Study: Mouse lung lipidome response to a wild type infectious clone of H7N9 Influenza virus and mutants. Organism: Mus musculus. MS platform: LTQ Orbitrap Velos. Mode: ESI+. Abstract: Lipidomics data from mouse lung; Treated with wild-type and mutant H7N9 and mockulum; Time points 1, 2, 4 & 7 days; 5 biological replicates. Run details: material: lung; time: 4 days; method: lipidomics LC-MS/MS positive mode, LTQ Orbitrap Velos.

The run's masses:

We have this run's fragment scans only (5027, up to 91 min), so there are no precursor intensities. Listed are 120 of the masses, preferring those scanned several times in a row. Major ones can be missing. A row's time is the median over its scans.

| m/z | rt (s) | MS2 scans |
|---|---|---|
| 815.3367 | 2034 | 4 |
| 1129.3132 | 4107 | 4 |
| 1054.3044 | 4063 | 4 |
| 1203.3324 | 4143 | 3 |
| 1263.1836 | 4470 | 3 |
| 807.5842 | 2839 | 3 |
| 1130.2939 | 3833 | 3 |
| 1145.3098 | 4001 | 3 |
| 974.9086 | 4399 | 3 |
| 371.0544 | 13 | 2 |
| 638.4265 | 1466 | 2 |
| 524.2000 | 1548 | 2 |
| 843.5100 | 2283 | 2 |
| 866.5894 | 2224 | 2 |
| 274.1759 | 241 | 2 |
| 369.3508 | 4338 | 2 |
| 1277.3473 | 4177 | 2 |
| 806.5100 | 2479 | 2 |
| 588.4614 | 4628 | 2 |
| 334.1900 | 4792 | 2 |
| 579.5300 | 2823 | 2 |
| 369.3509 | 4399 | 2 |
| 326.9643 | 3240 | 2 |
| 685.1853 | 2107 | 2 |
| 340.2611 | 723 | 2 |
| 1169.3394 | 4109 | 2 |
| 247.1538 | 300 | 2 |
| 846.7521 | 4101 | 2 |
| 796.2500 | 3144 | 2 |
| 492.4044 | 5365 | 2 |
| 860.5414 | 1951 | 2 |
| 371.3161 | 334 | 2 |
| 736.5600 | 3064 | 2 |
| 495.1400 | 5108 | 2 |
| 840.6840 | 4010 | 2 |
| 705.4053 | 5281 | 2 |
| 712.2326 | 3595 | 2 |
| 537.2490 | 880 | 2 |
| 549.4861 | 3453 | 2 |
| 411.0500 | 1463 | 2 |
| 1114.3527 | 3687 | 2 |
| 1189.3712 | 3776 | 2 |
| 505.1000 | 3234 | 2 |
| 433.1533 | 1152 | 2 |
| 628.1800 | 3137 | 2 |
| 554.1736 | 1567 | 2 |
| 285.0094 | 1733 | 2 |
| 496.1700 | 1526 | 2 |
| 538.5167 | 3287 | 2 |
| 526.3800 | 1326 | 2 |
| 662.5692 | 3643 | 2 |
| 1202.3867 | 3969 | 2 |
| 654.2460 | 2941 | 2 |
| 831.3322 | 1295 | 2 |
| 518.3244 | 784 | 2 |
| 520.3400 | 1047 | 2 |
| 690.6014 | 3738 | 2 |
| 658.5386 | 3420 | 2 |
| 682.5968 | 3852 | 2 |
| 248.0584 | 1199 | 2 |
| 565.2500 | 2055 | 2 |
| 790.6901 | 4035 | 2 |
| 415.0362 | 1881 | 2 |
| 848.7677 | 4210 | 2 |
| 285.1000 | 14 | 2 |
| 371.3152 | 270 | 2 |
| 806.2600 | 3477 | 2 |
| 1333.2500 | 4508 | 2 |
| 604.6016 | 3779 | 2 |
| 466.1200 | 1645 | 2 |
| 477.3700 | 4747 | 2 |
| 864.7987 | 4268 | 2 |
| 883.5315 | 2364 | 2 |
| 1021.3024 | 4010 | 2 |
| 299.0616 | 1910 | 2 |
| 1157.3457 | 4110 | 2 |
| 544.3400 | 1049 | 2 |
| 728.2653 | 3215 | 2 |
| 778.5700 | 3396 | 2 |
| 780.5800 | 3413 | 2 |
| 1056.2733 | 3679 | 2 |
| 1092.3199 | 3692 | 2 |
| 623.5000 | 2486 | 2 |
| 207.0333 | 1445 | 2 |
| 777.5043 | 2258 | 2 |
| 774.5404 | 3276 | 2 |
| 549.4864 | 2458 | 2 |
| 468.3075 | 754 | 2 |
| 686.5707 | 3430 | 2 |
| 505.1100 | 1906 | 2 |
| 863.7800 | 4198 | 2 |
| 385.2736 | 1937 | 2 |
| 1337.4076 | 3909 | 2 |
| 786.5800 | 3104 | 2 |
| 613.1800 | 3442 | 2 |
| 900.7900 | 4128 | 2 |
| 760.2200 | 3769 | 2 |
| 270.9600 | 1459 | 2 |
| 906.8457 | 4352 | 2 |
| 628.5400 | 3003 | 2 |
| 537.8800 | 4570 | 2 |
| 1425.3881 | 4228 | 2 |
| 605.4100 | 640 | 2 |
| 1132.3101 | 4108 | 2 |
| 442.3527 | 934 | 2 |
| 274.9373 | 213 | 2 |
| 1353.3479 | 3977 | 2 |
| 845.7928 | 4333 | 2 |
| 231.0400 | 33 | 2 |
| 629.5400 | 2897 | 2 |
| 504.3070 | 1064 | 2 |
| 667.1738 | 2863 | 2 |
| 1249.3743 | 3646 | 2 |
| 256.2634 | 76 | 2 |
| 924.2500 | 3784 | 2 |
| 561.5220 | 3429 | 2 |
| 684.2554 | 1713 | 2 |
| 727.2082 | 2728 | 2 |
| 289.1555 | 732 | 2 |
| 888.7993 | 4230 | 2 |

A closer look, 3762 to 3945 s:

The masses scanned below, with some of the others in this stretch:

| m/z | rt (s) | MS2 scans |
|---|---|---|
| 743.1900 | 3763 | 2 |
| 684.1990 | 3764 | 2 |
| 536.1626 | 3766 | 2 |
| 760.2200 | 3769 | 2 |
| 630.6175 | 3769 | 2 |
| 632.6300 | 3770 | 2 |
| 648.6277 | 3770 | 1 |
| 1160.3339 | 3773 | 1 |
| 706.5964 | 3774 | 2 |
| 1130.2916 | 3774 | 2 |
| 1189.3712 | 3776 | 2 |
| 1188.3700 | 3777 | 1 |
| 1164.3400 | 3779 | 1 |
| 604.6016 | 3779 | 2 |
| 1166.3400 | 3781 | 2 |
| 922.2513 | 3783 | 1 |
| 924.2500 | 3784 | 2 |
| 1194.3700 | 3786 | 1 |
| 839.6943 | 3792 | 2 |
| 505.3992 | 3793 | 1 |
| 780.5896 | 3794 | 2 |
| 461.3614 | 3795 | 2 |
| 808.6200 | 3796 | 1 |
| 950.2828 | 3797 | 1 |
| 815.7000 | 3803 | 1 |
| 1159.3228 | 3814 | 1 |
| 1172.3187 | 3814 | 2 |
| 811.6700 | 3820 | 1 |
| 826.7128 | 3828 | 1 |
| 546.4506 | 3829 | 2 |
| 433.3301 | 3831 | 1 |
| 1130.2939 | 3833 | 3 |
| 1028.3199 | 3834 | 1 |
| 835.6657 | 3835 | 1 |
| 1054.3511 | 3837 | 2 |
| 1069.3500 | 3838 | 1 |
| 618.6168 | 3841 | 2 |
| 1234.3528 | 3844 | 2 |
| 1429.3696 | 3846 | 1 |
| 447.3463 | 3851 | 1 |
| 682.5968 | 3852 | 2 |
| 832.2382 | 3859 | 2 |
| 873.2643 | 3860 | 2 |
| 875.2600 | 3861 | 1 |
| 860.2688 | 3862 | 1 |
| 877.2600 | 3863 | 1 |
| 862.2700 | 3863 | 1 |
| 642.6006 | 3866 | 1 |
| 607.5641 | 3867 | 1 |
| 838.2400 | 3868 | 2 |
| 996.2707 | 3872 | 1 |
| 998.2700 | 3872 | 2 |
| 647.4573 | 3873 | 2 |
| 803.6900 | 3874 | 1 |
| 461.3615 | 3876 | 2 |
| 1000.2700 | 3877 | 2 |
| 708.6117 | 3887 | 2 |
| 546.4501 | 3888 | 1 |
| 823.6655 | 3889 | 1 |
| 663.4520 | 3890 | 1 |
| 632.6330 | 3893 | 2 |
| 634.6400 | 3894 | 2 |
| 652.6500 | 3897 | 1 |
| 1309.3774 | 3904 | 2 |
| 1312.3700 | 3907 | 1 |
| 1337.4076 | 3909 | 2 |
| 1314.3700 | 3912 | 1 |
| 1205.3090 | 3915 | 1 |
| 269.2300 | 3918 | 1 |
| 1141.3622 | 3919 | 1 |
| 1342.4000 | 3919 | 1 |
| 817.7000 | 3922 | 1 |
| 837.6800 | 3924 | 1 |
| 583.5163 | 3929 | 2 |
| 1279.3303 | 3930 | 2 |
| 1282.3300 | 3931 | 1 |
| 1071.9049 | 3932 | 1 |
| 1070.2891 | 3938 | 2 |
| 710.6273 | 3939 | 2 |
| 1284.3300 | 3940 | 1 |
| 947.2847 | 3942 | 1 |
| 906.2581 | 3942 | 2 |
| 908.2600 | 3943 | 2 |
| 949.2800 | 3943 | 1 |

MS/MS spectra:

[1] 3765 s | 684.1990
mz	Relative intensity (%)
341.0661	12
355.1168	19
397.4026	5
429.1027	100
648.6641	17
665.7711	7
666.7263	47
Likely siloxane background ion. This scan alone may not settle the call. Estimated probability 0.93.

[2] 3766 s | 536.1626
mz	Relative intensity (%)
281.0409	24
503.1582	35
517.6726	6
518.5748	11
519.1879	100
Likely siloxane background ion. This scan alone may not settle the call. Estimated probability 0.93.

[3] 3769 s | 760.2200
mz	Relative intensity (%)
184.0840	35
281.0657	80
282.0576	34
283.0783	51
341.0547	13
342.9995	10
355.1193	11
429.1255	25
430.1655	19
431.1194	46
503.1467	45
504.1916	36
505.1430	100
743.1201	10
Likely siloxane background ion. This scan alone may not settle the call. Estimated probability 0.93.

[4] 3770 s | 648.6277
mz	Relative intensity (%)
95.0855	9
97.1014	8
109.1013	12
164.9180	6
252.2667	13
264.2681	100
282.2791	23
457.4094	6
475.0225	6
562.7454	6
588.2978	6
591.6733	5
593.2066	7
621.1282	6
Lipid: Cer 18:1;O2/24:1 (C42H81NO3, [M+H]+).
Assigned peaks:
95.0855 C7H11+
97.1014 C7H13+
109.1013 C8H13+
264.2681 C18H34N+
282.2791 C18H36NO+

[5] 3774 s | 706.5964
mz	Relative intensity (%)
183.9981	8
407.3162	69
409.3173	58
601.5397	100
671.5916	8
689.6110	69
Ion formula probably C43H80NO6+. Estimated probability 0.76.
Assigned peaks:
407.3162 C25H43O4+
409.3173 C24H43NO4+•
601.5397 C36H73O6+

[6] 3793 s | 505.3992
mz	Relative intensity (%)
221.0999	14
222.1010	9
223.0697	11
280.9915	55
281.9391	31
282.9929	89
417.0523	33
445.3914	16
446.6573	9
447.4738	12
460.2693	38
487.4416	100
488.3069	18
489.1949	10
Likely siloxane background ion. This scan alone may not settle the call. Estimated probability 0.93.

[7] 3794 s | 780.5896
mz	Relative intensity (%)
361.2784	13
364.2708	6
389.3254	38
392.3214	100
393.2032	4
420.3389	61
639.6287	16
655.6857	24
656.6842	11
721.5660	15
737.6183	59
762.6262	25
Ion formula probably C45H83NO7P+. This scan alone may not settle the call.

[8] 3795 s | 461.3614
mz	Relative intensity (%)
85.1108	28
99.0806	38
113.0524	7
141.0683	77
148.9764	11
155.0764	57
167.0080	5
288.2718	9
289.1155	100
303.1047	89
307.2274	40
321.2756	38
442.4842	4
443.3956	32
Ion formula probably C29H49O4+. This scan alone may not settle the call. Much of the strong signal is not assigned to this ion.

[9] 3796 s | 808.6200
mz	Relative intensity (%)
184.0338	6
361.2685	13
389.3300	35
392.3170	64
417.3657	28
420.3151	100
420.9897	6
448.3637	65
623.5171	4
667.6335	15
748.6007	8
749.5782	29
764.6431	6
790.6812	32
Ion formula probably C47H87NO7P+. Estimated probability 0.56.
Assigned peaks:
389.3300 C25H43NO2+•
392.3170 C24H42NO3+
623.5171 C38H72O4P+
748.6007 C45H83NO5P+ (loss of C2H4O2)

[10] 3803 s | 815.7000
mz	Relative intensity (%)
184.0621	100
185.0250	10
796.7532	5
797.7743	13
Ion formula probably C47H96N2O6P+. This scan alone may not settle the call.

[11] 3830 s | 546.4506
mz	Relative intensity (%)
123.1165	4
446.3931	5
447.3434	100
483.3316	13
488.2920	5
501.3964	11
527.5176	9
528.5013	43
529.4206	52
Composition C34H60NO4+; not identified further. This scan alone may not settle the call.

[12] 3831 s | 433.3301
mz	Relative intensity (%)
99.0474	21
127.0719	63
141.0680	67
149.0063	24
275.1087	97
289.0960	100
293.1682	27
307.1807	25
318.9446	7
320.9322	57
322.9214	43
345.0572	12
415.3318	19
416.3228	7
Ion formula probably C27H45O4+. Much of the strong signal is not assigned to this ion.

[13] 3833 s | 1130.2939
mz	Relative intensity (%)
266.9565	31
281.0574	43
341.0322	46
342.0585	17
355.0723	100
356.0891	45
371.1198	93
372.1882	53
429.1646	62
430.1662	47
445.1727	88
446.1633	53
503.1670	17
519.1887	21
Likely siloxane background ion. This scan alone may not settle the call. Estimated probability 0.93.

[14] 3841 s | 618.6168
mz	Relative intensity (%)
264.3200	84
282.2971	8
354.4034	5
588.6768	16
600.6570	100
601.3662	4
Composition C41H80NO2+; not identified further. This scan alone may not settle the call. Much of the strong signal is not assigned to this ion.

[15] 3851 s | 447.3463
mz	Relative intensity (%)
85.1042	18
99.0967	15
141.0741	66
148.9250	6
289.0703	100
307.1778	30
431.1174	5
Ion formula probably C28H47O4+. This scan alone may not settle the call. Much of the strong signal is not assigned to this ion.

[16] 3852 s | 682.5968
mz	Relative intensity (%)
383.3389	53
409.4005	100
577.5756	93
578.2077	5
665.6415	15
Composition C41H80NO6+; not identified further. This scan alone may not settle the call.

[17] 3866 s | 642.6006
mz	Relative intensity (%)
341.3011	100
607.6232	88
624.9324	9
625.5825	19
Composition C39H80NO5+; not identified further. Much of the strong signal is not assigned to this ion.

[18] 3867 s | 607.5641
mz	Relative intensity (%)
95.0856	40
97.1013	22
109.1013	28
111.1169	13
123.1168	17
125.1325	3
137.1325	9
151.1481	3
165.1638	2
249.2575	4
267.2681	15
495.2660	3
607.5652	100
Composition C39H75O4+; not identified further. Estimated probability 1.00.
Assigned peaks:
95.0856 C7H11+
97.1013 C7H13+
109.1013 C8H13+
111.1169 C8H15+
123.1168 C9H15+
125.1325 C9H17+
137.1325 C10H17+
151.1481 C11H19+
165.1638 C12H21+
249.2575 C18H33+
267.2681 C18H35O+
607.5652 C39H75O4+ precursor

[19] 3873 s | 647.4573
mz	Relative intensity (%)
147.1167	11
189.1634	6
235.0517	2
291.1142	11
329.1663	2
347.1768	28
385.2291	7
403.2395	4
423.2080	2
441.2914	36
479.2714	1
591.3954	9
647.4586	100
[M+H]+ of C42H63O3P; a weak lead is Irgafos 168, CC(C)(C)c1ccc(OP(Oc2ccc(C(C)(C)C)cc2C(C)(C)C)Oc2ccc(C(C)(C)C)cc2C(C)(C)C)c(C(C)(C)C)c1 or something close to it. Estimated probability 0.61. Class: Benzene and substituted derivatives.
Candidates for C42H63O3P [M+H]+, with the chance of each:
Irgafos 168, CC(C)(C)c1ccc(OP(Oc2ccc(C(C)(C)C)cc2C(C)(C)C)Oc2ccc(C(C)(C)C)cc2C(C)(C)C)c(C(C)(C)C)c1 (0.41)
tris(3,5-ditert-butylphenyl) phosphite, CC(C)(C)c1cc(OP(Oc2cc(C(C)(C)C)cc(C(C)(C)C)c2)Oc2cc(C(C)(C)C)cc(C(C)(C)C)c2)cc(C(C)(C)C)c1 (0.04)
something else (0.55)
Assigned peaks:
147.1167 C11H15+
189.1634 C14H21+
235.0517 C12H12O3P+
291.1142 C16H20O3P+
347.1768 C20H28O3P+
403.2395 C24H36O3P+
423.2080 C26H32O3P+
479.2714 C30H40O3P+
591.3954 C38H56O3P+ (loss of C4H8)
647.4586 C42H64O3P+ precursor

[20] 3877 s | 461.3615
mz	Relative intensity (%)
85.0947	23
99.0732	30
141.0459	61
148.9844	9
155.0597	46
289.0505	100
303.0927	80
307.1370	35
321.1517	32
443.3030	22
Composition C29H49O4+; not identified further. This scan alone may not settle the call. Much of the strong signal is not assigned to this ion.

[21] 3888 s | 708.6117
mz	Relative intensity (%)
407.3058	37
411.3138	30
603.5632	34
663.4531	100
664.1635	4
Composition C43H82NO6+; not identified further. This scan alone may not settle the call.

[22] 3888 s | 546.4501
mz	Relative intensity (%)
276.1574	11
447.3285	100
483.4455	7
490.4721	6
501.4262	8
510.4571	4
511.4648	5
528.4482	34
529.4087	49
Ion formula probably C34H60NO4+. This scan alone may not settle the call.

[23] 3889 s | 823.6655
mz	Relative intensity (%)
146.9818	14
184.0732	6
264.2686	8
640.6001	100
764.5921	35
C46H93N2NaO6P+; most likely C46H93N2O6P as [M+Na]+. No structure assigned. Estimated probability 0.92.
Assigned peaks:
146.9818 C2H5NaO4P+
264.2686 C18H34N+
764.5921 C43H84NNaO6P+ (loss of C3H9N)

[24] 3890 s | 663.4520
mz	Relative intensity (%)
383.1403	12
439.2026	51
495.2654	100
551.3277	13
Composition C42H64O4P+; not identified further. Estimated probability 1.00. Class: Organic phosphoric acids and derivatives.
Assigned peaks:
383.1403 C22H24O4P+
439.2026 C26H32O4P+
495.2654 C30H40O4P+
551.3277 C34H48O4P+

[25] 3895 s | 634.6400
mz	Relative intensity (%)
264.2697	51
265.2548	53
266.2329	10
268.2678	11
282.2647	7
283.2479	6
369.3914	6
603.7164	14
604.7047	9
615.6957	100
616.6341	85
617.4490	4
Composition C42H82NO2+; not identified further. What was isolated is the M+2 isotope of that ion.

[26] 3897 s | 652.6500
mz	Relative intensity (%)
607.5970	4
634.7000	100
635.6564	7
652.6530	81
Ion formula probably C42H84NO3+. What was isolated is the M+2 isotope of that ion.

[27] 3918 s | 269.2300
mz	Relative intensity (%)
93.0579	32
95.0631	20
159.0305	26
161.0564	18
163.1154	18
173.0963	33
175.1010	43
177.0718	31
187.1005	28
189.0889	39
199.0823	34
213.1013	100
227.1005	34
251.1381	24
No formula scored well. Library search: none.

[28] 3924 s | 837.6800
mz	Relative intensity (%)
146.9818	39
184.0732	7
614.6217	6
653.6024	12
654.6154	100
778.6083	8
Likely the lipid SM 42:1;O2 (C47H95N2O6P, [M+Na]+). Estimated probability 0.81.
Assigned peaks:
146.9818 C2H5NaO4P+
778.6083 C44H86NNaO6P+ (loss of C3H9N)

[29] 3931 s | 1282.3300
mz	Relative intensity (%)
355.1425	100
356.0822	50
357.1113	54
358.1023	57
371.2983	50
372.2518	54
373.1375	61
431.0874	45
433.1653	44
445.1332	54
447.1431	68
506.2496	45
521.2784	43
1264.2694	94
Ion formula probably C63H58Cl2N9O17+. Estimated probability 0.85.

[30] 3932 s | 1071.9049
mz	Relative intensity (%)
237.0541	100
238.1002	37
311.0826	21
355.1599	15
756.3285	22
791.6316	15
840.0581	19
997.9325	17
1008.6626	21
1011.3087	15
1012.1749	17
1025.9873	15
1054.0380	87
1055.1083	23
Composition C72H120NaO4+; not identified further. This ion alone may not settle the call.

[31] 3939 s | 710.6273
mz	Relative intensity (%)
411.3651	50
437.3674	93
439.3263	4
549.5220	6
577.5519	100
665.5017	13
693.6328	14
Composition C43H84NO6+; not identified further. This scan alone may not settle the call.

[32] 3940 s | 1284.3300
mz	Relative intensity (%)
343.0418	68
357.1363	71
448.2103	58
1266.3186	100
Ion formula probably C63H58Cl2N9O17+. What was isolated is the M+2 isotope of that ion. Estimated probability 0.58.

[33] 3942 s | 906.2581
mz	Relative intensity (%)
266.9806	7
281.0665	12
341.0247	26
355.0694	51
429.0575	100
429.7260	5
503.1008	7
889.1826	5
Likely siloxane background ion. This scan alone may not settle the call. Estimated probability 0.93.

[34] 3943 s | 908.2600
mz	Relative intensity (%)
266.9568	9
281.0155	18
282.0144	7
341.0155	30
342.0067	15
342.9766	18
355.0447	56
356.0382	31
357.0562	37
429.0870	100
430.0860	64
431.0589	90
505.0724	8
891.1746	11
Likely siloxane background ion. This scan alone may not settle the call. Estimated probability 0.93.

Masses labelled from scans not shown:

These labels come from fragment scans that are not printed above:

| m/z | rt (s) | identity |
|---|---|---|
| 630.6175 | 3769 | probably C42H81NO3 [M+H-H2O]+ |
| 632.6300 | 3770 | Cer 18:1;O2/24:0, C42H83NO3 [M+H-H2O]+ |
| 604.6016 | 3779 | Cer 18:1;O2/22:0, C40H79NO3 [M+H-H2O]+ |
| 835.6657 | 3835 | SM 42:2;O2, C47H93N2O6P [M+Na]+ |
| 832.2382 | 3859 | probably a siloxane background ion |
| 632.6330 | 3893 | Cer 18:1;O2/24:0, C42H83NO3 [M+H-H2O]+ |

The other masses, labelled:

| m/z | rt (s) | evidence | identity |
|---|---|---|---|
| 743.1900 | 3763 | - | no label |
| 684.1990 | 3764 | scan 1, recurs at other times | probably a siloxane background ion (perhaps background, or a peak's tail) |
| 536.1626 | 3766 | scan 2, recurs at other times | probably a siloxane background ion (perhaps background, or a peak's tail) |
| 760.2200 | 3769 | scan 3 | probably a siloxane background ion |
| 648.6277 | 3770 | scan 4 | Cer 18:1;O2/24:1, C42H81NO3 [M+H]+ |
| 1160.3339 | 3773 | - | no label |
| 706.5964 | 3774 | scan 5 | tentatively C43H80NO6+ |
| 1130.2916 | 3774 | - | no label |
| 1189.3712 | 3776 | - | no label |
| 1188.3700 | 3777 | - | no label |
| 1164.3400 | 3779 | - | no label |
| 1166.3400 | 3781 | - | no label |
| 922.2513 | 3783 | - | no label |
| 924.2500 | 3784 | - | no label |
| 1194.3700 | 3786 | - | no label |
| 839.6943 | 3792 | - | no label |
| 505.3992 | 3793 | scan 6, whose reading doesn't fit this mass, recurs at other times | no label (perhaps background, or a peak's tail) |
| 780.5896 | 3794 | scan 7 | tentatively C45H83NO7P+ |
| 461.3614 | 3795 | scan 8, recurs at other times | tentatively C29H49O4+ (the spectrum may be mixed) (perhaps background, or a peak's tail) |
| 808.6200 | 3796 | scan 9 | tentatively C47H87NO7P+ |
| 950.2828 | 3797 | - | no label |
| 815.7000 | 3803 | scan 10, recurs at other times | tentatively C47H96N2O6P+ (perhaps background, or a peak's tail) |
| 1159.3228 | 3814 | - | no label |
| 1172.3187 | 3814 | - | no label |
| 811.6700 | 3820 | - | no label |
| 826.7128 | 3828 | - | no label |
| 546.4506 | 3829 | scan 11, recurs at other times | probably C34H60NO4+ (perhaps background, or a peak's tail) |
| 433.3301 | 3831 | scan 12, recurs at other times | tentatively C27H45O4+ (the spectrum may be mixed) (perhaps background, or a peak's tail) |
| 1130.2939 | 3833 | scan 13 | probably a siloxane background ion |
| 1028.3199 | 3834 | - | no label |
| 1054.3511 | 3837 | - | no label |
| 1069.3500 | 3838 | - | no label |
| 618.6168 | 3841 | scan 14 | probably C41H80NO2+ (the spectrum may be mixed) |
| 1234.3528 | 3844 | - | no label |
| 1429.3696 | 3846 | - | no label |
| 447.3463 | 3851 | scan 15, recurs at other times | tentatively C28H47O4+ (the spectrum may be mixed) (perhaps background, or a peak's tail) |
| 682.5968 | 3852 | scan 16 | probably C41H80NO6+ |
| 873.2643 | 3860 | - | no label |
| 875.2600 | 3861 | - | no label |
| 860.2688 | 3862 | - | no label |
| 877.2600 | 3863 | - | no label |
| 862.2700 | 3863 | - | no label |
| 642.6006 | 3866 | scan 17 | probably C39H80NO5+ (the spectrum may be mixed) |
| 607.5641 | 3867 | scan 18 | C39H75O4+ |
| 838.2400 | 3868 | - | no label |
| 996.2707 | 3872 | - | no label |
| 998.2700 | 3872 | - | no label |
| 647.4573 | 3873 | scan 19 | tentatively Irgafos 168 or an isomer, C42H63O3P [M+H]+, usually a lab contaminant |
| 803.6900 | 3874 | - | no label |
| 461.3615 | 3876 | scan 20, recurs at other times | probably C29H49O4+ (the spectrum may be mixed) (perhaps background, or a peak's tail) |
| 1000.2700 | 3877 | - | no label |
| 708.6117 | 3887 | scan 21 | probably C43H82NO6+ |
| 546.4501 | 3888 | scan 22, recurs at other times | tentatively C34H60NO4+ (perhaps background, or a peak's tail) |
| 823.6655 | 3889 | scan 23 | probably C46H93N2O6P [M+Na]+ |
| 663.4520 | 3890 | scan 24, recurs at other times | C42H64O4P+ (perhaps background, or a peak's tail) |
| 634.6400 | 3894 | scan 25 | perhaps an isotope peak of C42H82NO2+ |
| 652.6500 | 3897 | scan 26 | perhaps an isotope peak of C42H84NO3+ |
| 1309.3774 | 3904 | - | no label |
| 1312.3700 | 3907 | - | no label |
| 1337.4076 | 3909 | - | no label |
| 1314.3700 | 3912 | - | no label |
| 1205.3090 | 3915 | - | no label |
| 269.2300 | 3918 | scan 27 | no label |
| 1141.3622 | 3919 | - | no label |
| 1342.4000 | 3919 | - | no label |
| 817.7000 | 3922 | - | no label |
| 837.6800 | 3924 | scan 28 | likely SM 42:1;O2, C47H95N2O6P [M+Na]+ |
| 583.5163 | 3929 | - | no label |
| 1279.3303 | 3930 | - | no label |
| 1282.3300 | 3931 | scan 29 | tentatively C63H58Cl2N9O17+ |
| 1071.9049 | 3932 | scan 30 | probably C72H120NaO4+ |
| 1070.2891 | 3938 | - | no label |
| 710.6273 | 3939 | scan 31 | probably C43H84NO6+ |
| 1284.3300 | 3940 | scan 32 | perhaps an isotope peak of C63H58Cl2N9O17+ |
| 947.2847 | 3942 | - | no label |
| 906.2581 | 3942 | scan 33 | probably a siloxane background ion |
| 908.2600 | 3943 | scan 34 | probably a siloxane background ion |
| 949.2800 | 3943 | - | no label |